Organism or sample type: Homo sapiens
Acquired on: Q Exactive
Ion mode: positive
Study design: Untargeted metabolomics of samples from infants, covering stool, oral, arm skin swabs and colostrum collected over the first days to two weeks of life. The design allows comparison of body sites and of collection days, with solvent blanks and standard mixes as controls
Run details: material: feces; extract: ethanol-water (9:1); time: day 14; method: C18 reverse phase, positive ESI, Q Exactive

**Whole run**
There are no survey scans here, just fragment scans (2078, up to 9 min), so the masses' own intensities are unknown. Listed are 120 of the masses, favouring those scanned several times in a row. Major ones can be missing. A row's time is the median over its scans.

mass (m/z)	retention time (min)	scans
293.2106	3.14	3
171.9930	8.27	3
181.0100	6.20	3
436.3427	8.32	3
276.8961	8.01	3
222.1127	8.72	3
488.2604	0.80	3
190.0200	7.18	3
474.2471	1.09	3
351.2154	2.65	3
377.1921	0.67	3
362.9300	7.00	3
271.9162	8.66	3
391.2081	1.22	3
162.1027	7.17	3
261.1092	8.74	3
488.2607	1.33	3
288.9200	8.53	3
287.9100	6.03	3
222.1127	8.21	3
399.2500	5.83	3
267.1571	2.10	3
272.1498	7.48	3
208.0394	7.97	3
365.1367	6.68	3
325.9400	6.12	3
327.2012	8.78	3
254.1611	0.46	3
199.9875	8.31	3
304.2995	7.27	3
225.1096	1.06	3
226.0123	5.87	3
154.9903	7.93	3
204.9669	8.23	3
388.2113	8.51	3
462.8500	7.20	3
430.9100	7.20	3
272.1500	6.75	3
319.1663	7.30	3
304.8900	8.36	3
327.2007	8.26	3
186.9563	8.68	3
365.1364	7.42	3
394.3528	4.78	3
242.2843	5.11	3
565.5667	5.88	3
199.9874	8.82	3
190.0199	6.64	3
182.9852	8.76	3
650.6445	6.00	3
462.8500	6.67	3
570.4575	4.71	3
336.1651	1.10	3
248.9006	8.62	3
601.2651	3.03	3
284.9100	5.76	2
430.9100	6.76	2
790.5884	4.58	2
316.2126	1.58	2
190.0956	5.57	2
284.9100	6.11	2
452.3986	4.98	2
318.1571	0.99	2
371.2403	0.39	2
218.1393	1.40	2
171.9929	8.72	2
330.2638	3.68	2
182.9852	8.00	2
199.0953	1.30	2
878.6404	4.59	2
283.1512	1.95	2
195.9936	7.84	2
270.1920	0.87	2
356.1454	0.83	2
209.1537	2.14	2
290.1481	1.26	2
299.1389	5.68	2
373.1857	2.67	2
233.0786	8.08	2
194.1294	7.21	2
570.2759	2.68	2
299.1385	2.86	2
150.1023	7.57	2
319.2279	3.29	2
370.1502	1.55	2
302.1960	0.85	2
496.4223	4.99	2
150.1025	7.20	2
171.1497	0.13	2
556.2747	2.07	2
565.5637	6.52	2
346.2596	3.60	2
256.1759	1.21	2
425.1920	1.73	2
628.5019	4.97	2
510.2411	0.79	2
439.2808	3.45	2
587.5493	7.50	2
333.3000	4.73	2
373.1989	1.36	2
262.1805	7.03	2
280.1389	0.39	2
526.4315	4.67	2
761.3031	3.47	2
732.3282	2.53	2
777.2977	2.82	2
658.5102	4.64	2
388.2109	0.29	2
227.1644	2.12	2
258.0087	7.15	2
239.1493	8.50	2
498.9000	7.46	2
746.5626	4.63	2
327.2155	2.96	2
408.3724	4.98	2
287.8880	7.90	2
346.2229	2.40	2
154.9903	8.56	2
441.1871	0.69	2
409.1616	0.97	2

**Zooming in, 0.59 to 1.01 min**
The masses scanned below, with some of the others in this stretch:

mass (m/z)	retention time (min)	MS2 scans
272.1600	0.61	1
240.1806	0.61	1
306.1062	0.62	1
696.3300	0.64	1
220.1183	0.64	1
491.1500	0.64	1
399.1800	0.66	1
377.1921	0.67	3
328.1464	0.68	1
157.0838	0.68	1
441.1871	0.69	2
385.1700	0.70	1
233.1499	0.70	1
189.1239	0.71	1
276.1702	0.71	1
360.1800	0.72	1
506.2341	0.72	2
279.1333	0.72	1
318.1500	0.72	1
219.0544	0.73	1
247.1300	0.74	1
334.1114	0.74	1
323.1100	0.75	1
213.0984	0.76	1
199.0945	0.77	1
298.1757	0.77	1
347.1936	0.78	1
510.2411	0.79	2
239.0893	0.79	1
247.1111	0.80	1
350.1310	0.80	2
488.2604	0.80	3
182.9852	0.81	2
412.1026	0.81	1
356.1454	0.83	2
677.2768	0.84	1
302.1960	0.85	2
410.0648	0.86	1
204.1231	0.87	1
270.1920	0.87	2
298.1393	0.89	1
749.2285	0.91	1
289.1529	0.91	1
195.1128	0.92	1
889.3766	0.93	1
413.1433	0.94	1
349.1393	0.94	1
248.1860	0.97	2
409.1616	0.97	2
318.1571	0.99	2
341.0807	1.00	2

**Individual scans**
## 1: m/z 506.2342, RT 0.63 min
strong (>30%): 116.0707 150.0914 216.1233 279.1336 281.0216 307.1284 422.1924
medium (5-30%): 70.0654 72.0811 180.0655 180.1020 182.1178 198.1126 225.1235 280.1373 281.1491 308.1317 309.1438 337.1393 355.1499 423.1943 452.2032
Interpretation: Ion formula probably C21H36N3O11+. This scan alone may not settle the call.

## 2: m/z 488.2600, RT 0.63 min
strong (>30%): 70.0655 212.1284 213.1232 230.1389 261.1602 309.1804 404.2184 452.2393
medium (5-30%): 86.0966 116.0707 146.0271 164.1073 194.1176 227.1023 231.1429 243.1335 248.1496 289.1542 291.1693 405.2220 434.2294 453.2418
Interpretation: Fragment formulas: 309.1804 C16H25N2O4+, 230.1389 C11H20NO4+, 213.1232 C10H17N2O3+. Likely formula C22H37N3O9 ([M+H]+, ion C22H38N3O9+).
Candidates for C22H37N3O9 [M+H]+, with the chance of each:
CC(C)CC(NCC(=O)C(O)C(O)C(O)CO)C(=O)N1CCCC1C(=O)N1CCCC1C(=O)O (in silico): 9%
CCC(C)C(NCC(=O)C(O)C(O)C(O)CO)C(=O)N1CCCC1C(=O)N1CCCC1C(=O)O (in silico): 5%
other: 86%

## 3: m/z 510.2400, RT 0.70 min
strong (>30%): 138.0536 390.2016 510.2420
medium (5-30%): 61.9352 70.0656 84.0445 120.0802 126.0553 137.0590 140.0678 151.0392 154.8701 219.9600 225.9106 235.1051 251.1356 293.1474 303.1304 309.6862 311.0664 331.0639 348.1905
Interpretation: Elutes with scan 2, and together they fit one molecule, C22H37N3O9, as [M+H]+ there and [M+Na]+ here. So this ion is probably C22H37N3NaO9+.
Candidates for C22H37N3O9 [M+Na]+, with the chance of each:
CC(C)CC(NCC(=O)C(O)C(O)C(O)CO)C(=O)N1CCCC1C(=O)N1CCCC1C(=O)O (in silico): 9%
CCC(C)C(NCC(=O)C(O)C(O)C(O)CO)C(=O)N1CCCC1C(=O)N1CCCC1C(=O)O (in silico): 4%
other: 87%

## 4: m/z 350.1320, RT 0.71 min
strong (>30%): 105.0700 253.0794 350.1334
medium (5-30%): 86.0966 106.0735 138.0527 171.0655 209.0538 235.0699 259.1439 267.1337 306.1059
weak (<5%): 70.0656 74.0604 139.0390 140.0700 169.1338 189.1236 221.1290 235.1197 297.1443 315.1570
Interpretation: Ion formula probably C14H21N3NaO6+. This scan alone may not settle the call.
Candidates for C14H21N3O6 [M+Na]+, with the chance of each:
CC(O)C(NC(=O)C1CCC(=O)N1)C(=O)N1CCCC1C(=O)O (in silico): 10%
Pro-Asp-Pro, O=C(O)CC(NC(=O)C1CCCN1)C(=O)N1CCCC1C(=O)O: 3%
other: 87%

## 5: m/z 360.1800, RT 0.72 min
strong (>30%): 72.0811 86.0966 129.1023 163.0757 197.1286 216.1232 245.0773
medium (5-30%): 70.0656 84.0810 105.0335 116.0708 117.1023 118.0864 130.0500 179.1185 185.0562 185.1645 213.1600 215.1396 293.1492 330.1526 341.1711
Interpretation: Composition C20H26NO5+; not identified further. This scan alone may not settle the call.

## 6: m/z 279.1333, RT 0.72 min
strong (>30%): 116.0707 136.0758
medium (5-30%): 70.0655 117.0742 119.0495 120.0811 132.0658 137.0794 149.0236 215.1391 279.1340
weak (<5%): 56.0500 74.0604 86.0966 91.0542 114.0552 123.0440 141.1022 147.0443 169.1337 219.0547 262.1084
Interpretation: Characteristic ions: 136.0758 tyrosine immonium, 70.0655 pyrrolinium (proline/pyrrolidine immonium). tyrosyl-proline, C14H18N2O4, [M+H]+, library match (level 2). SMILES C(N)(Cc1ccc(O)cc1)C(=O)N1CCCC1C(=O)O A positional isomer or stereoisomer could give the same spectrum.

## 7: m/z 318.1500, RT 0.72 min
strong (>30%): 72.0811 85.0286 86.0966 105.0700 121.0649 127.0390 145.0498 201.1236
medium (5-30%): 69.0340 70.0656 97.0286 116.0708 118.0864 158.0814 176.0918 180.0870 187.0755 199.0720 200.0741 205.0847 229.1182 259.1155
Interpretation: Small ions: 118.0864 C5H12NO2+, 105.0700 C8H9+, 86.0966 C5H12N+, 85.0286 C4H5O2+, 72.0811 C4H10N+. Commonly read as 86.0966 (leucine or isoleucine immonium), though other structures fit.

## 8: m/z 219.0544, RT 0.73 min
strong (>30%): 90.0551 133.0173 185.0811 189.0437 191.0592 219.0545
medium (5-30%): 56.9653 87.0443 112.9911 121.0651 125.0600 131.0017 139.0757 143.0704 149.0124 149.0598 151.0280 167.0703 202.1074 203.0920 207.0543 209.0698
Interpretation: Likely calcium adduct ion: CaC7H15O5+. This scan alone may not settle the call.

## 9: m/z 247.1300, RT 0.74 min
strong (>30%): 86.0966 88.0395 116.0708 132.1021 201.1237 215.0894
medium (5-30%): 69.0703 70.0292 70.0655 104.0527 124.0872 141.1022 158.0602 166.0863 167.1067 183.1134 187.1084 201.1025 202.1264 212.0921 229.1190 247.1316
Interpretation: Likely formula C10H18N2O5 ([M+H]+, ion C10H19N2O5+). Class: Carboxylic acids and derivatives.

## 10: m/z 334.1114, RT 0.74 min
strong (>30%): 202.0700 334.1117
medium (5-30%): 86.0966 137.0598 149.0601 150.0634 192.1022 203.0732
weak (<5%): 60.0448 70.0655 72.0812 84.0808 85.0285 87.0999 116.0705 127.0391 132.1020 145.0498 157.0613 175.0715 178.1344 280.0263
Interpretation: Assigned product ions: 150.0634 C5H9N3NaO+, 149.0601 C9H9O2+, 137.0598 C8H9O2+, 86.0966 C5H12N+. Likely formula C12H17N5O5 ([M+Na]+, ion C12H17N5NaO5+). Class: Purine nucleosides.

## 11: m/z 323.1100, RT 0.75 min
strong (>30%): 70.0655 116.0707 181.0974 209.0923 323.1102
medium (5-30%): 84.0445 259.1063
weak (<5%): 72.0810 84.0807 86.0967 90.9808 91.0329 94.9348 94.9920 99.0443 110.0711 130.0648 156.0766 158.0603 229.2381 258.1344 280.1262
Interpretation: Small ions: 116.0707 C5H10NO2+, 84.0445 C4H6NO+, 70.0655 C4H8N+. Commonly read as 70.0655 (proline immonium), though other structures fit.

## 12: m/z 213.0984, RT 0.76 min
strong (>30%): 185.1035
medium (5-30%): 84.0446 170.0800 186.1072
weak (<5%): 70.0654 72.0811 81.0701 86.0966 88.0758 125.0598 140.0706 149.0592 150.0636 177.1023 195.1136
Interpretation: [M+H]+ of C8H12N4O3; best candidate, uncertain: CN(C=O)c1c(N)n(C)c(=O)n(C)c1=O.
Candidates for C8H12N4O3 [M+H]+, with the chance of each:
CN(C=O)c1c(N)n(C)c(=O)n(C)c1=O: 69%
other: 31%

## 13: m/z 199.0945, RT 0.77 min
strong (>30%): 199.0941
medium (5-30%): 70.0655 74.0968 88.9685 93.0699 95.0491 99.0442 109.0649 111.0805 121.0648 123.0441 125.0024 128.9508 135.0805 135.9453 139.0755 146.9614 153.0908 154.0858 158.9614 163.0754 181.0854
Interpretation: Small ions: 70.0655 C4H8N+. Commonly read as 70.0655 (proline immonium), though other structures fit.

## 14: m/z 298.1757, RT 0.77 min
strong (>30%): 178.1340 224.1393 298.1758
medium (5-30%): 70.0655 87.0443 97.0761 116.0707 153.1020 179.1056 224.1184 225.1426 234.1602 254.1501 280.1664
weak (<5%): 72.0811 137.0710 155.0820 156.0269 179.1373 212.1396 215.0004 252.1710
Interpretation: Formula only (level 4): C14H23N3O4, [M+H]+.

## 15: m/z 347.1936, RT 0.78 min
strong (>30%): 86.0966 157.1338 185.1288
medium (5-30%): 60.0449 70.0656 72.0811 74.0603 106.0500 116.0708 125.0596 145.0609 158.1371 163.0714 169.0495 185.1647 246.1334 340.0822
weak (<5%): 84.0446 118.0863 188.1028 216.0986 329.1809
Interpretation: Ion formula probably C14H27N4O6+. This scan alone may not settle the call.
Candidates for C14H26N4O6 [M+H]+, with the chance of each:
Ser-Gln-Leu, CC(C)CC(NC(=O)C(CCC(N)=O)NC(=O)C(N)CO)C(=O)O: 17%
Ser-Gln-Ile, CCC(C)C(NC(=O)C(CCC(N)=O)NC(=O)C(N)CO)C(=O)O: 5%
other: 78%

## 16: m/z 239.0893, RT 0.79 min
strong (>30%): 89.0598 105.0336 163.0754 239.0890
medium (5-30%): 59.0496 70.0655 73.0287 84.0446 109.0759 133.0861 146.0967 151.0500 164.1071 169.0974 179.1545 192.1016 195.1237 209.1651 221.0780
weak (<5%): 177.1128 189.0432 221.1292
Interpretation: Small ions: 146.0967 C10H12N+, 109.0759 C6H9N2+, 89.0598 C4H9O2+, 70.0655 C4H8N+, 59.0496 C3H7O+. Commonly read as 89.0598 (polyethylene glycol unit), 70.0655 (proline immonium), though other structures fit.

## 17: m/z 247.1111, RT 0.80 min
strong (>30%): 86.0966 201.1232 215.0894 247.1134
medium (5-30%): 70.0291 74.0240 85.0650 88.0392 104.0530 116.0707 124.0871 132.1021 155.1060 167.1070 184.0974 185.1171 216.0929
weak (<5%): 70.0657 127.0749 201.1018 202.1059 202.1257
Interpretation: Ion formula probably C10H19N2O3S+. This scan alone may not settle the call.
Candidates for C10H18N2O3S [M+H]+, with the chance of each:
Methionylproline, CSCCC(N)C(=O)N1CCCC1C(=O)O: 43%
other: 57%

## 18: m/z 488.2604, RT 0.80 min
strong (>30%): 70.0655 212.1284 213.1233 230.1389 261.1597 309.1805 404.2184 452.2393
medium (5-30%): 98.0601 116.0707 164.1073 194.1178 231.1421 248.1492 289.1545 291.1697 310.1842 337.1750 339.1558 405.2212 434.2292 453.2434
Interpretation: Peaks explained: 452.2393 C22H34N3O7+, 404.2184 C21H30N3O5+, 309.1805 C16H25N2O4+, 261.1597 C15H21N2O2+, 230.1389 C11H20NO4+, 213.1233 C10H17N2O3+. Likely formula C22H37N3O9 ([M+H]+, ion C22H38N3O9+).
Candidates for C22H37N3O9 [M+H]+, with the chance of each:
CC(C)CC(NCC(=O)C(O)C(O)C(O)CO)C(=O)N1CCCC1C(=O)N1CCCC1C(=O)O (in silico): 9%
CCC(C)C(NCC(=O)C(O)C(O)C(O)CO)C(=O)N1CCCC1C(=O)N1CCCC1C(=O)O (in silico): 5%
other: 86%

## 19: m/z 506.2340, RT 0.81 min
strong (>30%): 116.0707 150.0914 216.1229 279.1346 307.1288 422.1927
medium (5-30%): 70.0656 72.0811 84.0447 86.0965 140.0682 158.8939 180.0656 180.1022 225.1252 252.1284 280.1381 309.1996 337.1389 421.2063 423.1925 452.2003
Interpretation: Small ions: 116.0707 C5H10NO2+, 86.0965 C5H12N+, 84.0447 C4H6NO+, 72.0811 C4H10N+, 70.0656 C4H8N+.

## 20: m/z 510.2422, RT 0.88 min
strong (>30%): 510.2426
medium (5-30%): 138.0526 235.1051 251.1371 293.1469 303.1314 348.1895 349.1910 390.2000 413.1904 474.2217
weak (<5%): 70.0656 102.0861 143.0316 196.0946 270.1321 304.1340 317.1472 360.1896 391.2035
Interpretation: This mass peaks at the same time as that of scan 2, and together they fit one molecule, C22H37N3O9, as [M+H]+ there and [M+Na]+ here. That would make the ion C22H37N3NaO9+.
Candidates for C22H37N3O9 [M+Na]+, with the chance of each:
CC(C)CC(NCC(=O)C(O)C(O)C(O)CO)C(=O)N1CCCC1C(=O)N1CCCC1C(=O)O (in silico): 12%
CCC(C)C(NCC(=O)C(O)C(O)C(O)CO)C(=O)N1CCCC1C(=O)N1CCCC1C(=O)O (in silico): 6%
other: 82%

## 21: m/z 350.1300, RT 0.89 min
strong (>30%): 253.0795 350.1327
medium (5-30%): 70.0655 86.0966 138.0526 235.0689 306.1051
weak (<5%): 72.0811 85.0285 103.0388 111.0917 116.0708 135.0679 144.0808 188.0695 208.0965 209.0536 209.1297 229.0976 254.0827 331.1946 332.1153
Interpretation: Small ions: 116.0708 C5H10NO2+, 86.0966 C5H12N+, 72.0811 C4H10N+, 70.0655 C4H8N+. Commonly read as 86.0966 (leucine or isoleucine immonium), 70.0655 (proline immonium), though other structures fit.

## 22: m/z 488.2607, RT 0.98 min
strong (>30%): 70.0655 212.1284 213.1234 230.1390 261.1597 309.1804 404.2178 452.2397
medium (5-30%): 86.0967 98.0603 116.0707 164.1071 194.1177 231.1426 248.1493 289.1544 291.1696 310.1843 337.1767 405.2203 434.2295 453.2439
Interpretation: Likely formula C22H37N3O9 ([M+H]+, ion C22H38N3O9+).
Candidates for C22H37N3O9 [M+H]+, with the chance of each:
CC(C)CC(NCC(=O)C(O)C(O)C(O)CO)C(=O)N1CCCC1C(=O)N1CCCC1C(=O)O (in silico): 9%
CCC(C)C(NCC(=O)C(O)C(O)C(O)CO)C(=O)N1CCCC1C(=O)N1CCCC1C(=O)O (in silico): 5%
other: 86%

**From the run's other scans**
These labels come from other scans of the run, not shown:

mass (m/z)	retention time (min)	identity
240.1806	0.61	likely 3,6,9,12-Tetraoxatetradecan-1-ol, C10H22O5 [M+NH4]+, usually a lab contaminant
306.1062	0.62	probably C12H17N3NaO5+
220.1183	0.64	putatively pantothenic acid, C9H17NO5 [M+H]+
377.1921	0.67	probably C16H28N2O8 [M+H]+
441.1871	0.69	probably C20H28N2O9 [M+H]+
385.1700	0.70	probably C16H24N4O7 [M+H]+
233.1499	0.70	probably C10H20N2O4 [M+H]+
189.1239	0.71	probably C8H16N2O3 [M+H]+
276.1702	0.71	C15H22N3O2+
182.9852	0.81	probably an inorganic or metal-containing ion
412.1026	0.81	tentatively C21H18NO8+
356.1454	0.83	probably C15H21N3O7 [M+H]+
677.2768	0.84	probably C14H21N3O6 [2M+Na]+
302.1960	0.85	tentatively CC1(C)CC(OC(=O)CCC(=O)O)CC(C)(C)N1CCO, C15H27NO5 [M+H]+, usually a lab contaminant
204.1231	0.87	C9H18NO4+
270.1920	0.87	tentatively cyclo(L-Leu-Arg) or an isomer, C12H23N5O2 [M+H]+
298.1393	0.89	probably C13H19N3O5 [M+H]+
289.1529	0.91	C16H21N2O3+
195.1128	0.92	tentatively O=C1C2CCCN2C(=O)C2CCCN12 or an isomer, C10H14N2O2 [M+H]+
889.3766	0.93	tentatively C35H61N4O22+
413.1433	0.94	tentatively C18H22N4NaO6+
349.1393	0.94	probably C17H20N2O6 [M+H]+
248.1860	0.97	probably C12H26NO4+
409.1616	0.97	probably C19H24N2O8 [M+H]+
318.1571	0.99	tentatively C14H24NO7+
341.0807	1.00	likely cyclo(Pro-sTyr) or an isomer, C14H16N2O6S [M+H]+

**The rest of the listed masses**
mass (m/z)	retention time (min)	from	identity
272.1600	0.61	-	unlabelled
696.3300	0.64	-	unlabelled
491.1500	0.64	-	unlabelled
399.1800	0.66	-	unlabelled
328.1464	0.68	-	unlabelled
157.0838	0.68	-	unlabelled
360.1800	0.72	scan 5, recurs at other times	probably C20H26NO5+ (perhaps background, or a peak's tail)
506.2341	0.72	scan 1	tentatively C21H36N3O11+
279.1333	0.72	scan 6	putatively tyrosyl-proline, C14H18N2O4 [M+H]+
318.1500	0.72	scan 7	unlabelled
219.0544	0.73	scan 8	probably a calcium adduct ion
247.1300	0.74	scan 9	probably C10H18N2O5 [M+H]+
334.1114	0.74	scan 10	probably C12H17N5O5 [M+Na]+
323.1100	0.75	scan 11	unlabelled
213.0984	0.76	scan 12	tentatively CN(C=O)c1c(N)n(C)c(=O)n(C)c1=O, C8H12N4O3 [M+H]+
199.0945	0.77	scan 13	unlabelled
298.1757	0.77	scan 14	probably C14H23N3O4 [M+H]+
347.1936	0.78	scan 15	tentatively C14H27N4O6+
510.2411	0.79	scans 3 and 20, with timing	probably [M+Na]+ of the molecule that gives 488.2604 (C22H37N3O9)
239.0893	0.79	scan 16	unlabelled
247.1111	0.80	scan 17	tentatively C10H19N2O3S+
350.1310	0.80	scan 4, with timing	probably [M+Na]+ of the molecule that gives 677.2768 (C14H21N3O6)
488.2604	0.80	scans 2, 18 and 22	probably C22H37N3O9 [M+H]+
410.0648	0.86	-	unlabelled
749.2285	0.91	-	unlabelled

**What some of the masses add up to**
- At 0.80 min, 2 masses probably come from one molecule, C22H37N3O9: 488.2604 [M+H]+ and 510.2411 [M+Na]+.
- At 0.84 min, 2 masses probably come from one molecule, C14H21N3O6: 677.2768 [2M+Na]+ and 350.1310 [M+Na]+.